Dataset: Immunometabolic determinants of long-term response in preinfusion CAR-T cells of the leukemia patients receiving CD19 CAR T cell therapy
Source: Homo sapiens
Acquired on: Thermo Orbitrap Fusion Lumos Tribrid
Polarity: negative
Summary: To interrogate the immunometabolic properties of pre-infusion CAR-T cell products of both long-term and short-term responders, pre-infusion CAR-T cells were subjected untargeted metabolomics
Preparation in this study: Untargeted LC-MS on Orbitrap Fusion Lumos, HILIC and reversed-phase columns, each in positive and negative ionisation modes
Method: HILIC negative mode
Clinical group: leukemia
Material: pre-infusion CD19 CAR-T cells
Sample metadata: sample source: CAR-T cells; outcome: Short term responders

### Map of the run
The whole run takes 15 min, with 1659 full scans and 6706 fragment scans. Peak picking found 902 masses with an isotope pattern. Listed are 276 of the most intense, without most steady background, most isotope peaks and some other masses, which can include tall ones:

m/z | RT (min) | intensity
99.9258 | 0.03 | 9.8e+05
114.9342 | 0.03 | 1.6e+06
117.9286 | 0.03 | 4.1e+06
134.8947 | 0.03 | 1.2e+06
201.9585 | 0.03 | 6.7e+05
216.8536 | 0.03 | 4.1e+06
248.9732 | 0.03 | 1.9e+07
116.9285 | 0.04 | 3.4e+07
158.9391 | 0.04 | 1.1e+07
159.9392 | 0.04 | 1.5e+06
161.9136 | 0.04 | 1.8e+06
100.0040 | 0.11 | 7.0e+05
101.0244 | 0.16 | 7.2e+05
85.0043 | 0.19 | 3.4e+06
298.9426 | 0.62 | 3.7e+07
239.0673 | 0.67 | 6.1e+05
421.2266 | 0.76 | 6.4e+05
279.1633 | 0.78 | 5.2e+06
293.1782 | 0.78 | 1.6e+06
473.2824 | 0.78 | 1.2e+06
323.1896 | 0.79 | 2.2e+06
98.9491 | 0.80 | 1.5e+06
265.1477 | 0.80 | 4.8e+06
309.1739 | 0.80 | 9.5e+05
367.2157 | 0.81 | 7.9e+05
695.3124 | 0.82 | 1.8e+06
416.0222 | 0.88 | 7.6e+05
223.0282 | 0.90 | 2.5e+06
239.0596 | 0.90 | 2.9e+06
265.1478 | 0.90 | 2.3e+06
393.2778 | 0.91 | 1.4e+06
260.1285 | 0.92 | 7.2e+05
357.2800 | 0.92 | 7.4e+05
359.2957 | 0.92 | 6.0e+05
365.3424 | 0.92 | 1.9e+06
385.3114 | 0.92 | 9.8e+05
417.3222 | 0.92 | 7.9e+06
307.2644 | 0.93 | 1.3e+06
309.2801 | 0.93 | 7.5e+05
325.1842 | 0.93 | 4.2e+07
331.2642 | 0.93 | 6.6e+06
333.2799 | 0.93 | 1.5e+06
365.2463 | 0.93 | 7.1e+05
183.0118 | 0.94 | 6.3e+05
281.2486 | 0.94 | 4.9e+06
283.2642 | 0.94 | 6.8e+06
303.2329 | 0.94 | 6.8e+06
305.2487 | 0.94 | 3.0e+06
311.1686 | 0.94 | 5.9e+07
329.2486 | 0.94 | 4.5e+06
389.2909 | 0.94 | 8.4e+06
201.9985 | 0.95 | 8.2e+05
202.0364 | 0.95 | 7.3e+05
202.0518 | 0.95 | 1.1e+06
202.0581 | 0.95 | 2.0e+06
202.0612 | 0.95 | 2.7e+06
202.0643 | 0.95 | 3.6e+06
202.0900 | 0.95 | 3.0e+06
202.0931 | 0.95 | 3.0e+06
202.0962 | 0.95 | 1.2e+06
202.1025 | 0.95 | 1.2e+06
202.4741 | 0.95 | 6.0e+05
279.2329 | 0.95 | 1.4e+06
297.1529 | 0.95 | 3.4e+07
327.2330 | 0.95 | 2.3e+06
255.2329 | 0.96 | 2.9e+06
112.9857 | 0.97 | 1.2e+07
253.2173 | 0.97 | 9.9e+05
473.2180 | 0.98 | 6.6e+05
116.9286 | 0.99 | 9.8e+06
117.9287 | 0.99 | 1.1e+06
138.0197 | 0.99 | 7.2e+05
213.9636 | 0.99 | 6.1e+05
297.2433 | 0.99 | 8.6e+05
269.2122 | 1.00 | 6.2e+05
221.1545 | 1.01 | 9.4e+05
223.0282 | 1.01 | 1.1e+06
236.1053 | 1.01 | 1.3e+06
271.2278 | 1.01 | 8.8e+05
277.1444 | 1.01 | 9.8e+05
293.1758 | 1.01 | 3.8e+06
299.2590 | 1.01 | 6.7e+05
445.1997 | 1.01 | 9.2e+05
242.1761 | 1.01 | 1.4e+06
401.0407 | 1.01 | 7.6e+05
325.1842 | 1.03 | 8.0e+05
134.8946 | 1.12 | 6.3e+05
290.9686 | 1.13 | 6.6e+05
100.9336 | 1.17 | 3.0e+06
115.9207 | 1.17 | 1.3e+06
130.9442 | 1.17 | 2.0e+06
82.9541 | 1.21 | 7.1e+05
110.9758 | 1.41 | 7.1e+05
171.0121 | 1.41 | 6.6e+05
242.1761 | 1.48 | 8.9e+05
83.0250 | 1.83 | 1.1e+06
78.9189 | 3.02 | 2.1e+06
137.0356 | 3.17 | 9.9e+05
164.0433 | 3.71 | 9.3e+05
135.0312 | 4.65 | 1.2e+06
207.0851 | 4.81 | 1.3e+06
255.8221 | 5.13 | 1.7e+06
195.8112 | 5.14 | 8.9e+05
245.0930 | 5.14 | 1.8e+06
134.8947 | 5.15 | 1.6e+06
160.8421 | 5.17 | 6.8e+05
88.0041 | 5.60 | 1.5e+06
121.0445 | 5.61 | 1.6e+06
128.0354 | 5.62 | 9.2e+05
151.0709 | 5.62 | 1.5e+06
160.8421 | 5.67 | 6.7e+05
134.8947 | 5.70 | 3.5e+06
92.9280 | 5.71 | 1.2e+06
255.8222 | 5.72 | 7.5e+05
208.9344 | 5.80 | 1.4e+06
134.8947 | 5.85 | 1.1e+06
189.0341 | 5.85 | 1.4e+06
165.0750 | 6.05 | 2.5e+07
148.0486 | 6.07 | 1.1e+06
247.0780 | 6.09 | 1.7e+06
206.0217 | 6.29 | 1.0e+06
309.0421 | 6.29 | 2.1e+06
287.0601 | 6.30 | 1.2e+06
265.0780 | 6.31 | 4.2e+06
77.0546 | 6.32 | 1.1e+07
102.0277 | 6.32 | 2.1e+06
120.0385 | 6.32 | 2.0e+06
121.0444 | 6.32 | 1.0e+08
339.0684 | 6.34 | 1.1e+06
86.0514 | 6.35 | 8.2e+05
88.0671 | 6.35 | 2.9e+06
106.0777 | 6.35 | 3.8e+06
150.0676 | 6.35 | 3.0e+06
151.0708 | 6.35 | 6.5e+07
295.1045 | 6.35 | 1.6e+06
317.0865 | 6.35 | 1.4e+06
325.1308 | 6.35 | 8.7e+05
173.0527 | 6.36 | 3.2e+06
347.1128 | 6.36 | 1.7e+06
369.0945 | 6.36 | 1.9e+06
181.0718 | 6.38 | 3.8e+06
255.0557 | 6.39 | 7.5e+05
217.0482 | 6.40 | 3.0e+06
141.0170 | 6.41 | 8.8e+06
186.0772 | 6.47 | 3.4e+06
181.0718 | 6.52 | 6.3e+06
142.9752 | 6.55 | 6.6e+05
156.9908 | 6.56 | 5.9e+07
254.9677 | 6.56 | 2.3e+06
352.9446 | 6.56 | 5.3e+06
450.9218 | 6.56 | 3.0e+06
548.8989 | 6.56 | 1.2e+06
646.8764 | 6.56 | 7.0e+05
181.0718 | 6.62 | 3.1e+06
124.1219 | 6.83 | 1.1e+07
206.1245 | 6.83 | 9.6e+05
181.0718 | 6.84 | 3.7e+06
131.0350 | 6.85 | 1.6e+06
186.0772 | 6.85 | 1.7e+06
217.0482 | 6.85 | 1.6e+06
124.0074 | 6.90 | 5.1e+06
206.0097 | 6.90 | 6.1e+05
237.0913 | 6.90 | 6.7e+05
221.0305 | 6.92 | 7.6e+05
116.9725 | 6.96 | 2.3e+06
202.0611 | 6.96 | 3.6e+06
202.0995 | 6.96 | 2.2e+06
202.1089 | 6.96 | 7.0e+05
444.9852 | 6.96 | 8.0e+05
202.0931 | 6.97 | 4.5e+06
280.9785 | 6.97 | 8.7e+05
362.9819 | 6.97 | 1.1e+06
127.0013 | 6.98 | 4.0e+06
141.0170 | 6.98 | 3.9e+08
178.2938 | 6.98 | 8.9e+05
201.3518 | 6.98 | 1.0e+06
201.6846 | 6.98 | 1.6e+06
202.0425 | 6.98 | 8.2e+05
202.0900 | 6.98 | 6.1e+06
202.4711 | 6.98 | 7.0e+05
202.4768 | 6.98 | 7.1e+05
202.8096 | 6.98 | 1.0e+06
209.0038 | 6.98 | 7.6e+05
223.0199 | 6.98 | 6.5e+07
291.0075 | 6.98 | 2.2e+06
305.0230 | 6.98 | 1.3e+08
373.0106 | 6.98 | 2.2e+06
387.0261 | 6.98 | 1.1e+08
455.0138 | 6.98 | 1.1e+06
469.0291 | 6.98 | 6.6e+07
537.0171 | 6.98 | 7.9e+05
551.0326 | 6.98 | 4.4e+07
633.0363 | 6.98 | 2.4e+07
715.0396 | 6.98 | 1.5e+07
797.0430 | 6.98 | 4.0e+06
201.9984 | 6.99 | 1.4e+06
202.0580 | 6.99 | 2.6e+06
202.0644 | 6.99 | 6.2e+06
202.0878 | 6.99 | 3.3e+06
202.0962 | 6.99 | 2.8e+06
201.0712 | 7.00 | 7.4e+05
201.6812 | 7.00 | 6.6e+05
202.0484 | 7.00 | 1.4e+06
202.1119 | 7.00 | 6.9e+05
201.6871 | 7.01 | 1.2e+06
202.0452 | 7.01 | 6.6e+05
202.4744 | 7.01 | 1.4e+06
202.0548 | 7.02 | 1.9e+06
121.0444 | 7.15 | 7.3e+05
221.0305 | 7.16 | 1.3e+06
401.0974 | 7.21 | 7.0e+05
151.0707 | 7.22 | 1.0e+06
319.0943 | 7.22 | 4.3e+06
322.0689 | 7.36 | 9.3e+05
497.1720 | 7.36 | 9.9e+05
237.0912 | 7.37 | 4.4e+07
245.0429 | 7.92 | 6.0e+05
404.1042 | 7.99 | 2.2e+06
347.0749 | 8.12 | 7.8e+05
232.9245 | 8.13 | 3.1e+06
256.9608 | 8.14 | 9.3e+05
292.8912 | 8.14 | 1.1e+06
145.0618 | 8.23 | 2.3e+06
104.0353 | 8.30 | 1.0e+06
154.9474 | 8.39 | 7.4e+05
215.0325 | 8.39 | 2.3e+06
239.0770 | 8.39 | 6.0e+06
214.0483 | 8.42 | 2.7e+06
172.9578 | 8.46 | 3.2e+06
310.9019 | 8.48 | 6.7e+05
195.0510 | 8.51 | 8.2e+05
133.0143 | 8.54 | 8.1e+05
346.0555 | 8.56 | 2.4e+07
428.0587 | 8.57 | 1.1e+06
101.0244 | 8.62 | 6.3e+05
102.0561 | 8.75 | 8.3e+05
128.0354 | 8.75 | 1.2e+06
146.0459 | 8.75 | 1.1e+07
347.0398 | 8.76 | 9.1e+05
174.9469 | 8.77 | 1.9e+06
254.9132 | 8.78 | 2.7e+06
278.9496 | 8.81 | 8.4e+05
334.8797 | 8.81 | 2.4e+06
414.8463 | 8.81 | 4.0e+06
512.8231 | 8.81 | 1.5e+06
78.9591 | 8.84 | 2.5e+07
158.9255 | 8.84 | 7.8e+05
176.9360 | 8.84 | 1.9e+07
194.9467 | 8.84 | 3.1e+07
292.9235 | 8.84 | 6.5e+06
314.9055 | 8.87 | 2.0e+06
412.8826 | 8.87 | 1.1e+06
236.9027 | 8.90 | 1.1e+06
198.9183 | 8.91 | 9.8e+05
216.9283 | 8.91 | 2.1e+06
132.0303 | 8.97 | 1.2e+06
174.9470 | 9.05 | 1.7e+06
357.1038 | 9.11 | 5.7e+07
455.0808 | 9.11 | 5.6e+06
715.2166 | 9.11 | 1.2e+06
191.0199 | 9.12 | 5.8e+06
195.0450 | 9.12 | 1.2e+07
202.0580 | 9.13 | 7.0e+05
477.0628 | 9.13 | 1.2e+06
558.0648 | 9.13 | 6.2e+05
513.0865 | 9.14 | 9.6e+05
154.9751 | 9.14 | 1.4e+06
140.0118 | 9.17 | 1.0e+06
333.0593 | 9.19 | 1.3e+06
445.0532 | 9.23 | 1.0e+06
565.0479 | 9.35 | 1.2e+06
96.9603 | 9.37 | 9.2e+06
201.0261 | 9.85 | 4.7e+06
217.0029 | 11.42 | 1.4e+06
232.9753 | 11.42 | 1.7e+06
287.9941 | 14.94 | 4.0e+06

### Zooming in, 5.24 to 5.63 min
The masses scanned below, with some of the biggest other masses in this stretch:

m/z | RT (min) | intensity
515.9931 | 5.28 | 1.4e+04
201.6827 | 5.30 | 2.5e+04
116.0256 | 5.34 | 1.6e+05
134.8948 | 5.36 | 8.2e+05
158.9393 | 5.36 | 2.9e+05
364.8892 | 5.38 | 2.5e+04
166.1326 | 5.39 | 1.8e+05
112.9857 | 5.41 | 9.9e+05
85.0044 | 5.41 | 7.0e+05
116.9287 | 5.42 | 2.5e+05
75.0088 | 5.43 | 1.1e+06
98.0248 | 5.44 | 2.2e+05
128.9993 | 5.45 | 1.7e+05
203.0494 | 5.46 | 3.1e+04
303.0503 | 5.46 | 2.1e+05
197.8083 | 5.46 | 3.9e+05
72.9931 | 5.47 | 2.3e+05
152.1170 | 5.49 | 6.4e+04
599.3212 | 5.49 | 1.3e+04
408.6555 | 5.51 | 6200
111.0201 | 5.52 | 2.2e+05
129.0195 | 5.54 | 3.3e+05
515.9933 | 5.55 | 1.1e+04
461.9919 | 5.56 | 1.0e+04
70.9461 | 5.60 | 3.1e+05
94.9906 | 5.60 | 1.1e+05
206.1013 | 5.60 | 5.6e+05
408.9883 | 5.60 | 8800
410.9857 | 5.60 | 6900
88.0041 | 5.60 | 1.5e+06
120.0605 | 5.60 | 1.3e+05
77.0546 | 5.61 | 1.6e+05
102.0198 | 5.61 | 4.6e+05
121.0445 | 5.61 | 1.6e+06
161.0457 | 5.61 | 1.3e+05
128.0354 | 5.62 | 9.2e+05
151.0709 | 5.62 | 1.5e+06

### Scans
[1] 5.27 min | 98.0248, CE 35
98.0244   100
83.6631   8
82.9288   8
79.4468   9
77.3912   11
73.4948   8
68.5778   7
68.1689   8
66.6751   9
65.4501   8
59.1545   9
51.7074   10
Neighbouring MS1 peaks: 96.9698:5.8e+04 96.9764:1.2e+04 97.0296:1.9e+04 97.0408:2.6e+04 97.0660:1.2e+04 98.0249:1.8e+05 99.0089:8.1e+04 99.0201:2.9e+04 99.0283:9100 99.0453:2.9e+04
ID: Composition C4H4NO2-; not identified further. This scan alone may not settle the call.

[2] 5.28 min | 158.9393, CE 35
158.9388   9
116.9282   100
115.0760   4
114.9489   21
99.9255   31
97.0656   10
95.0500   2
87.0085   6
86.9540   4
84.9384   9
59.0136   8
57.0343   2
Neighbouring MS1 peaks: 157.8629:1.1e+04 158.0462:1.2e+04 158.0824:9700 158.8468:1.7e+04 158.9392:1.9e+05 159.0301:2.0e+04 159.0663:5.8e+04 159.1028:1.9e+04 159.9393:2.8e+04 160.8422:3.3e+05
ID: Likely inorganic or metal-containing ion. (p = 0.80)

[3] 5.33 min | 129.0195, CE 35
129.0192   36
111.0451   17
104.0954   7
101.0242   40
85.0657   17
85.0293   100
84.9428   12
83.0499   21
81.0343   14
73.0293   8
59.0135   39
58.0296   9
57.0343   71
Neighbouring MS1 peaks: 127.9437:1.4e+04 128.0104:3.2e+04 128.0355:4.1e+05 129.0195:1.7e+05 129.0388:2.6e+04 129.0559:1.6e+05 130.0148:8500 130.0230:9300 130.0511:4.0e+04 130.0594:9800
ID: [M-H]- of C5H6O4; best candidate, uncertain: Acetylpyruvic acid, CC(=O)CC(=O)C(=O)O. (p = 0.52) The spectrum may be mixed.
Structure candidates for C5H6O4 [M-H]-, most likely first: Acetylpyruvic acid, CC(=O)CC(=O)C(=O)O (0.52); 2,5-dioxopentanoic acid, O=CCCC(=O)C(=O)O (0.06); 2-methyl-3,4-dioxobutanoic acid, CC(C(=O)O)C(=O)C=O (0.04); something else (0.38)

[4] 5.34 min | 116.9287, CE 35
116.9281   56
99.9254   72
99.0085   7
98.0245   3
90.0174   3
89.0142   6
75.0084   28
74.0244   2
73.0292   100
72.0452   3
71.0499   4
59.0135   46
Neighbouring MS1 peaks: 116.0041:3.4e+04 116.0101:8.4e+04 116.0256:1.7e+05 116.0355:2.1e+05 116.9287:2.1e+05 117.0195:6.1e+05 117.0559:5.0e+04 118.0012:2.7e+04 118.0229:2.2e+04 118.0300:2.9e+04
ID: Likely inorganic or metal-containing ion. This scan alone may not settle the call. (p = 0.78) The spectrum may be mixed.

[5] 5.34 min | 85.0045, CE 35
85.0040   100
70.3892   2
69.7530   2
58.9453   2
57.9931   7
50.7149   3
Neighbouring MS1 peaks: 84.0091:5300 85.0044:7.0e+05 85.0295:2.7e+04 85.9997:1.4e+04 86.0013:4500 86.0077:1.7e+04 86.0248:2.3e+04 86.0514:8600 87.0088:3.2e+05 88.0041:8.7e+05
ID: Likely formula C2H2N2O2 ([M-H]-, ion C2HN2O2-).

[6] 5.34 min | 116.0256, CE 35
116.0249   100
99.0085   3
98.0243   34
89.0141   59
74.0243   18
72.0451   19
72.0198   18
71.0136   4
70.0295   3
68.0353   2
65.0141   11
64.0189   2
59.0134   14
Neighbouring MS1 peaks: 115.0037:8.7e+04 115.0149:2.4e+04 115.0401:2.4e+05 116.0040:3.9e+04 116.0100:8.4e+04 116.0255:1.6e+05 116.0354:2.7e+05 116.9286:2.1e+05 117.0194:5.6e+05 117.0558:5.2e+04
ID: Likely formula C6H3N3 ([M-H]-, ion C6H2N3-). The spectrum may be mixed.

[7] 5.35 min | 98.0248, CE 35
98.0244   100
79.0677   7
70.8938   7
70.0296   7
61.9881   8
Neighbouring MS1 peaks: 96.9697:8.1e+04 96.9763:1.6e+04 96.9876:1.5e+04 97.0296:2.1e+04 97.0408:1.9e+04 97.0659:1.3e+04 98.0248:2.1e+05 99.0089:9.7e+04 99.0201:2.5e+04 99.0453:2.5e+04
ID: Composition C4H4NO2-; not identified further.

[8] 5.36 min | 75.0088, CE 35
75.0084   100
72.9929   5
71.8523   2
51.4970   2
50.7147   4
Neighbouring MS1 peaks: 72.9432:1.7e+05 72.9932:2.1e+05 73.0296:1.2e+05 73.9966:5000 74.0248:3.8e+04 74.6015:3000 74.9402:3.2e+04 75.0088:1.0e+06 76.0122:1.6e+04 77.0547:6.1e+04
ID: Composition C2H3O3-; not identified further. This scan alone may not settle the call.

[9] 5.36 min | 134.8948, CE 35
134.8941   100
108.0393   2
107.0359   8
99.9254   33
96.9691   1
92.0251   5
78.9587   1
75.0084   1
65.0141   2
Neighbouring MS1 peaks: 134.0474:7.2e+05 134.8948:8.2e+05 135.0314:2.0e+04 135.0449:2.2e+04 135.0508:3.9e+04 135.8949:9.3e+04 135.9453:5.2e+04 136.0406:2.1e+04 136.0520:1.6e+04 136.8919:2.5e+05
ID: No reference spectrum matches. Formula: undetermined.

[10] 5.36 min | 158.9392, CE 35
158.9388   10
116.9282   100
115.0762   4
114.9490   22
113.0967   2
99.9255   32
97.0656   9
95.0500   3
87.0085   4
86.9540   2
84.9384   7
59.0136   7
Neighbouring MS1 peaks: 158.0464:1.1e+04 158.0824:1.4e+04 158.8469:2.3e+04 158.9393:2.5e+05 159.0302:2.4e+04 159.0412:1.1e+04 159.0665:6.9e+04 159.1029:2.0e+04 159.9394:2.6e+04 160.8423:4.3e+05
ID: Likely inorganic or metal-containing ion. (p = 0.80)

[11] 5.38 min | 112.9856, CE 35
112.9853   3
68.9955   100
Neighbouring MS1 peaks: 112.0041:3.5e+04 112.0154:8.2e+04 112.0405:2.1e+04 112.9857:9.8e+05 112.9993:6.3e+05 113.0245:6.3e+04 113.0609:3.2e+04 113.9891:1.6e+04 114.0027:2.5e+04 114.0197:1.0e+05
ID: Likely Trifluoroacetic acid, O=C(O)C(F)(F)F (C2HF3O2, [M-H]-). This scan alone may not settle the call. (p = 0.77).
Structure candidates for C2HF3O2 [M-H]-, most likely first: Trifluoroacetic acid, O=C(O)C(F)(F)F (0.77); something else (0.23)

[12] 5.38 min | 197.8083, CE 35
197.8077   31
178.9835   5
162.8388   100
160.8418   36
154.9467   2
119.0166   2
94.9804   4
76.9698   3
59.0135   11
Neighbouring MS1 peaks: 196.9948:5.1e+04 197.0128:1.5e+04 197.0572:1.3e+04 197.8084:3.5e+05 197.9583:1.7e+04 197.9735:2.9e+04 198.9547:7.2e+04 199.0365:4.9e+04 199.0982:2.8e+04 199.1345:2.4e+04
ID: Likely inorganic or metal-containing ion. (p = 0.80)

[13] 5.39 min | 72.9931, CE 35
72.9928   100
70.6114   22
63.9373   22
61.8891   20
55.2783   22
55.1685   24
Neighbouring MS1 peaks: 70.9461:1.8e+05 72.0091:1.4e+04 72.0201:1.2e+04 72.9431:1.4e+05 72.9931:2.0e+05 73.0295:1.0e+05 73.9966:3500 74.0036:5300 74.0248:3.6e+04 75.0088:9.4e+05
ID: Composition C2HO3-; not identified further. This scan alone may not settle the call. The spectrum may be mixed.

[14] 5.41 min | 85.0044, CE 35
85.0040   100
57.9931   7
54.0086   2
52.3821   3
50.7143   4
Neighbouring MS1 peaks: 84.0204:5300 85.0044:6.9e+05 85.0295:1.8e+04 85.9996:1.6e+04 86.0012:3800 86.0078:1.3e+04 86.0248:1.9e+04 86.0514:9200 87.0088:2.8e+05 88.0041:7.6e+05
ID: Composition C2HN2O2-; not identified further. This scan alone may not settle the call.

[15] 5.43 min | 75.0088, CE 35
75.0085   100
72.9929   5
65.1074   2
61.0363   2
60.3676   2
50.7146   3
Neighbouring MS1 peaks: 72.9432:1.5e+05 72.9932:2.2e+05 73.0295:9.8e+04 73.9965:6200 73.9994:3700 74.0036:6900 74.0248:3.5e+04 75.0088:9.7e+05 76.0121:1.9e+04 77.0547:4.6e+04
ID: Composition C2H3O3-; not identified further. This scan alone may not settle the call.

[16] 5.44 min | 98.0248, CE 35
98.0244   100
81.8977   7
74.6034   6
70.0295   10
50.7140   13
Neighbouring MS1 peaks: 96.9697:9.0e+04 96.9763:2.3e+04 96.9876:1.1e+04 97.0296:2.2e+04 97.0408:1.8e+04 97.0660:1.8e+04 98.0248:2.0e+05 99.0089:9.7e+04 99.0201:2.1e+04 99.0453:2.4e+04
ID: Likely formula C4H5NO2 ([M-H]-, ion C4H4NO2-).

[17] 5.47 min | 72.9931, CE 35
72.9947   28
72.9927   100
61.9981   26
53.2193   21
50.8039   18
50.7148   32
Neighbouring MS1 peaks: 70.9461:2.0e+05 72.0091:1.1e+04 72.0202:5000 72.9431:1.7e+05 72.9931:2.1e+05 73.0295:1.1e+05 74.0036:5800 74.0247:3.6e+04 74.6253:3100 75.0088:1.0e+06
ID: Composition C2HO3-; not identified further. This scan alone may not settle the call. The spectrum may be mixed.

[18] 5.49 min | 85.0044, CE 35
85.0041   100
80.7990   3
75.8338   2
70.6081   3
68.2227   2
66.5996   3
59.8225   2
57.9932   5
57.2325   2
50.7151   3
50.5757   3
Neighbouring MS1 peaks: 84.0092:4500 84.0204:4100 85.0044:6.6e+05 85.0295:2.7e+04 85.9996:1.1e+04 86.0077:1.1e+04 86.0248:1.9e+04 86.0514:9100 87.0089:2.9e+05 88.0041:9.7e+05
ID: Composition C2HN2O2-; not identified further. This scan alone may not settle the call.

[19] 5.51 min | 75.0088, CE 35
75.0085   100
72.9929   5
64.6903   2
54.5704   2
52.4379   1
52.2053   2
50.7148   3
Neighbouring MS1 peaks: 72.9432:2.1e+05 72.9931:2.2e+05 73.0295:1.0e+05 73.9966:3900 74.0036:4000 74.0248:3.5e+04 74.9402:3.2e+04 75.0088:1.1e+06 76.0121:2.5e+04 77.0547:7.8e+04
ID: Composition C2H3O3-; not identified further. This scan alone may not settle the call.

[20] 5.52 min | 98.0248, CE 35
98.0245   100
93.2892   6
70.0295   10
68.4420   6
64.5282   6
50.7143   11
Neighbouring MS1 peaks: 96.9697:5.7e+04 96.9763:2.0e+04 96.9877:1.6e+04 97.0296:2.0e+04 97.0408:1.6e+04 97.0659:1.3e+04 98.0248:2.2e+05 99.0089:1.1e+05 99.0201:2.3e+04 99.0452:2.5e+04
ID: Composition C4H4NO2-; not identified further. This scan alone may not settle the call.

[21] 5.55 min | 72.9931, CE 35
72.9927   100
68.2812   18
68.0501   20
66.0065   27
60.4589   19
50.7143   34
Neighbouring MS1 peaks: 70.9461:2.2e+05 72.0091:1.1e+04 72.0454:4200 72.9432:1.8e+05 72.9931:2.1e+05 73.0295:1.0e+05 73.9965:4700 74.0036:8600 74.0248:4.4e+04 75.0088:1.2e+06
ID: Composition C2HO3-; not identified further. This scan alone may not settle the call. The spectrum may be mixed.

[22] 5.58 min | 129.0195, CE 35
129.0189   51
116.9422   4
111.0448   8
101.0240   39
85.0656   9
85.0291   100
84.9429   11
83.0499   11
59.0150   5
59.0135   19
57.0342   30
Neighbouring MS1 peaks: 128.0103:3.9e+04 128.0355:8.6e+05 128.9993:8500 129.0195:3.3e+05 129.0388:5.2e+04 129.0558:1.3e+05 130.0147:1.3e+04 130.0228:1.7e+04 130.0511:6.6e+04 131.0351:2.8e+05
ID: [M-H]- of C5H6O4; best candidate, uncertain: Acetylpyruvic acid, CC(=O)CC(=O)C(=O)O. (p = 0.52). Likely class: Keto acids and derivatives.
Structure candidates for C5H6O4 [M-H]-, most likely first: Acetylpyruvic acid, CC(=O)CC(=O)C(=O)O (0.52); 2,5-dioxopentanoic acid, O=CCCC(=O)C(=O)O (0.06); 2-methyl-3,4-dioxobutanoic acid, CC(C(=O)O)C(=O)C=O (0.04); something else (0.38)

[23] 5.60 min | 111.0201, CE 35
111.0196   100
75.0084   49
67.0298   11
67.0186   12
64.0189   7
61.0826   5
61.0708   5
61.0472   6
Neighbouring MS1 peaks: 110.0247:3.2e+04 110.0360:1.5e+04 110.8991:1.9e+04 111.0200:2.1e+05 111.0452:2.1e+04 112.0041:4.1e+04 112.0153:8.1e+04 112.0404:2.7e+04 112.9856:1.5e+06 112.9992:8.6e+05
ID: Likely formula C4H4N2O2 ([M-H]-, ion C4H3N2O2-).

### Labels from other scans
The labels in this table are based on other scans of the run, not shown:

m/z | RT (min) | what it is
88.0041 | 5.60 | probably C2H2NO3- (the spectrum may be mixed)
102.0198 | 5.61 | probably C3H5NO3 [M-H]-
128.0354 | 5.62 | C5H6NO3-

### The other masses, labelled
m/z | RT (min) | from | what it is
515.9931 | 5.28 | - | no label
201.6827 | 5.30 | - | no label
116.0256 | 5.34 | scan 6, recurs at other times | probably C6H3N3 [M-H]- (the spectrum may be mixed) (perhaps background, or a peak's tail)
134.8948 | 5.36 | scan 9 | no label
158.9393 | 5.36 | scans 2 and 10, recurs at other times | probably an inorganic or metal-containing ion (perhaps background, or a peak's tail)
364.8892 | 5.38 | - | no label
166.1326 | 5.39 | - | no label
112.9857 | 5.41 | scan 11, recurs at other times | likely Trifluoroacetic acid, C2HF3O2 [M-H]-, usually a lab contaminant (perhaps background, or a peak's tail)
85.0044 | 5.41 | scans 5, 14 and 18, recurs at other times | probably C2H2N2O2 [M-H]- (perhaps background, or a peak's tail)
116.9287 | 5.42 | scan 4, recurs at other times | probably an inorganic or metal-containing ion (perhaps background, or a peak's tail)
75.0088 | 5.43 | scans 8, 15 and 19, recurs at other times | probably C2H3O3- (perhaps background, or a peak's tail)
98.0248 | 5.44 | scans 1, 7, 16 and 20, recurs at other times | probably C4H5NO2 [M-H]- (perhaps background, or a peak's tail)
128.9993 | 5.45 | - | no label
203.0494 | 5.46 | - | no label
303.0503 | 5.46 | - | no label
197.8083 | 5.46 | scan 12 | probably an inorganic or metal-containing ion
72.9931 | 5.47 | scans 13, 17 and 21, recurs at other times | probably C2HO3- (the spectrum may be mixed) (perhaps background, or a peak's tail)
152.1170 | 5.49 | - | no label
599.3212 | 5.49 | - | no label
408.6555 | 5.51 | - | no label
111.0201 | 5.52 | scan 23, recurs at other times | probably C4H4N2O2 [M-H]- (perhaps background, or a peak's tail)
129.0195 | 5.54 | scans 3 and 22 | tentatively Acetylpyruvic acid, C5H6O4 [M-H]- (the spectrum may be mixed)
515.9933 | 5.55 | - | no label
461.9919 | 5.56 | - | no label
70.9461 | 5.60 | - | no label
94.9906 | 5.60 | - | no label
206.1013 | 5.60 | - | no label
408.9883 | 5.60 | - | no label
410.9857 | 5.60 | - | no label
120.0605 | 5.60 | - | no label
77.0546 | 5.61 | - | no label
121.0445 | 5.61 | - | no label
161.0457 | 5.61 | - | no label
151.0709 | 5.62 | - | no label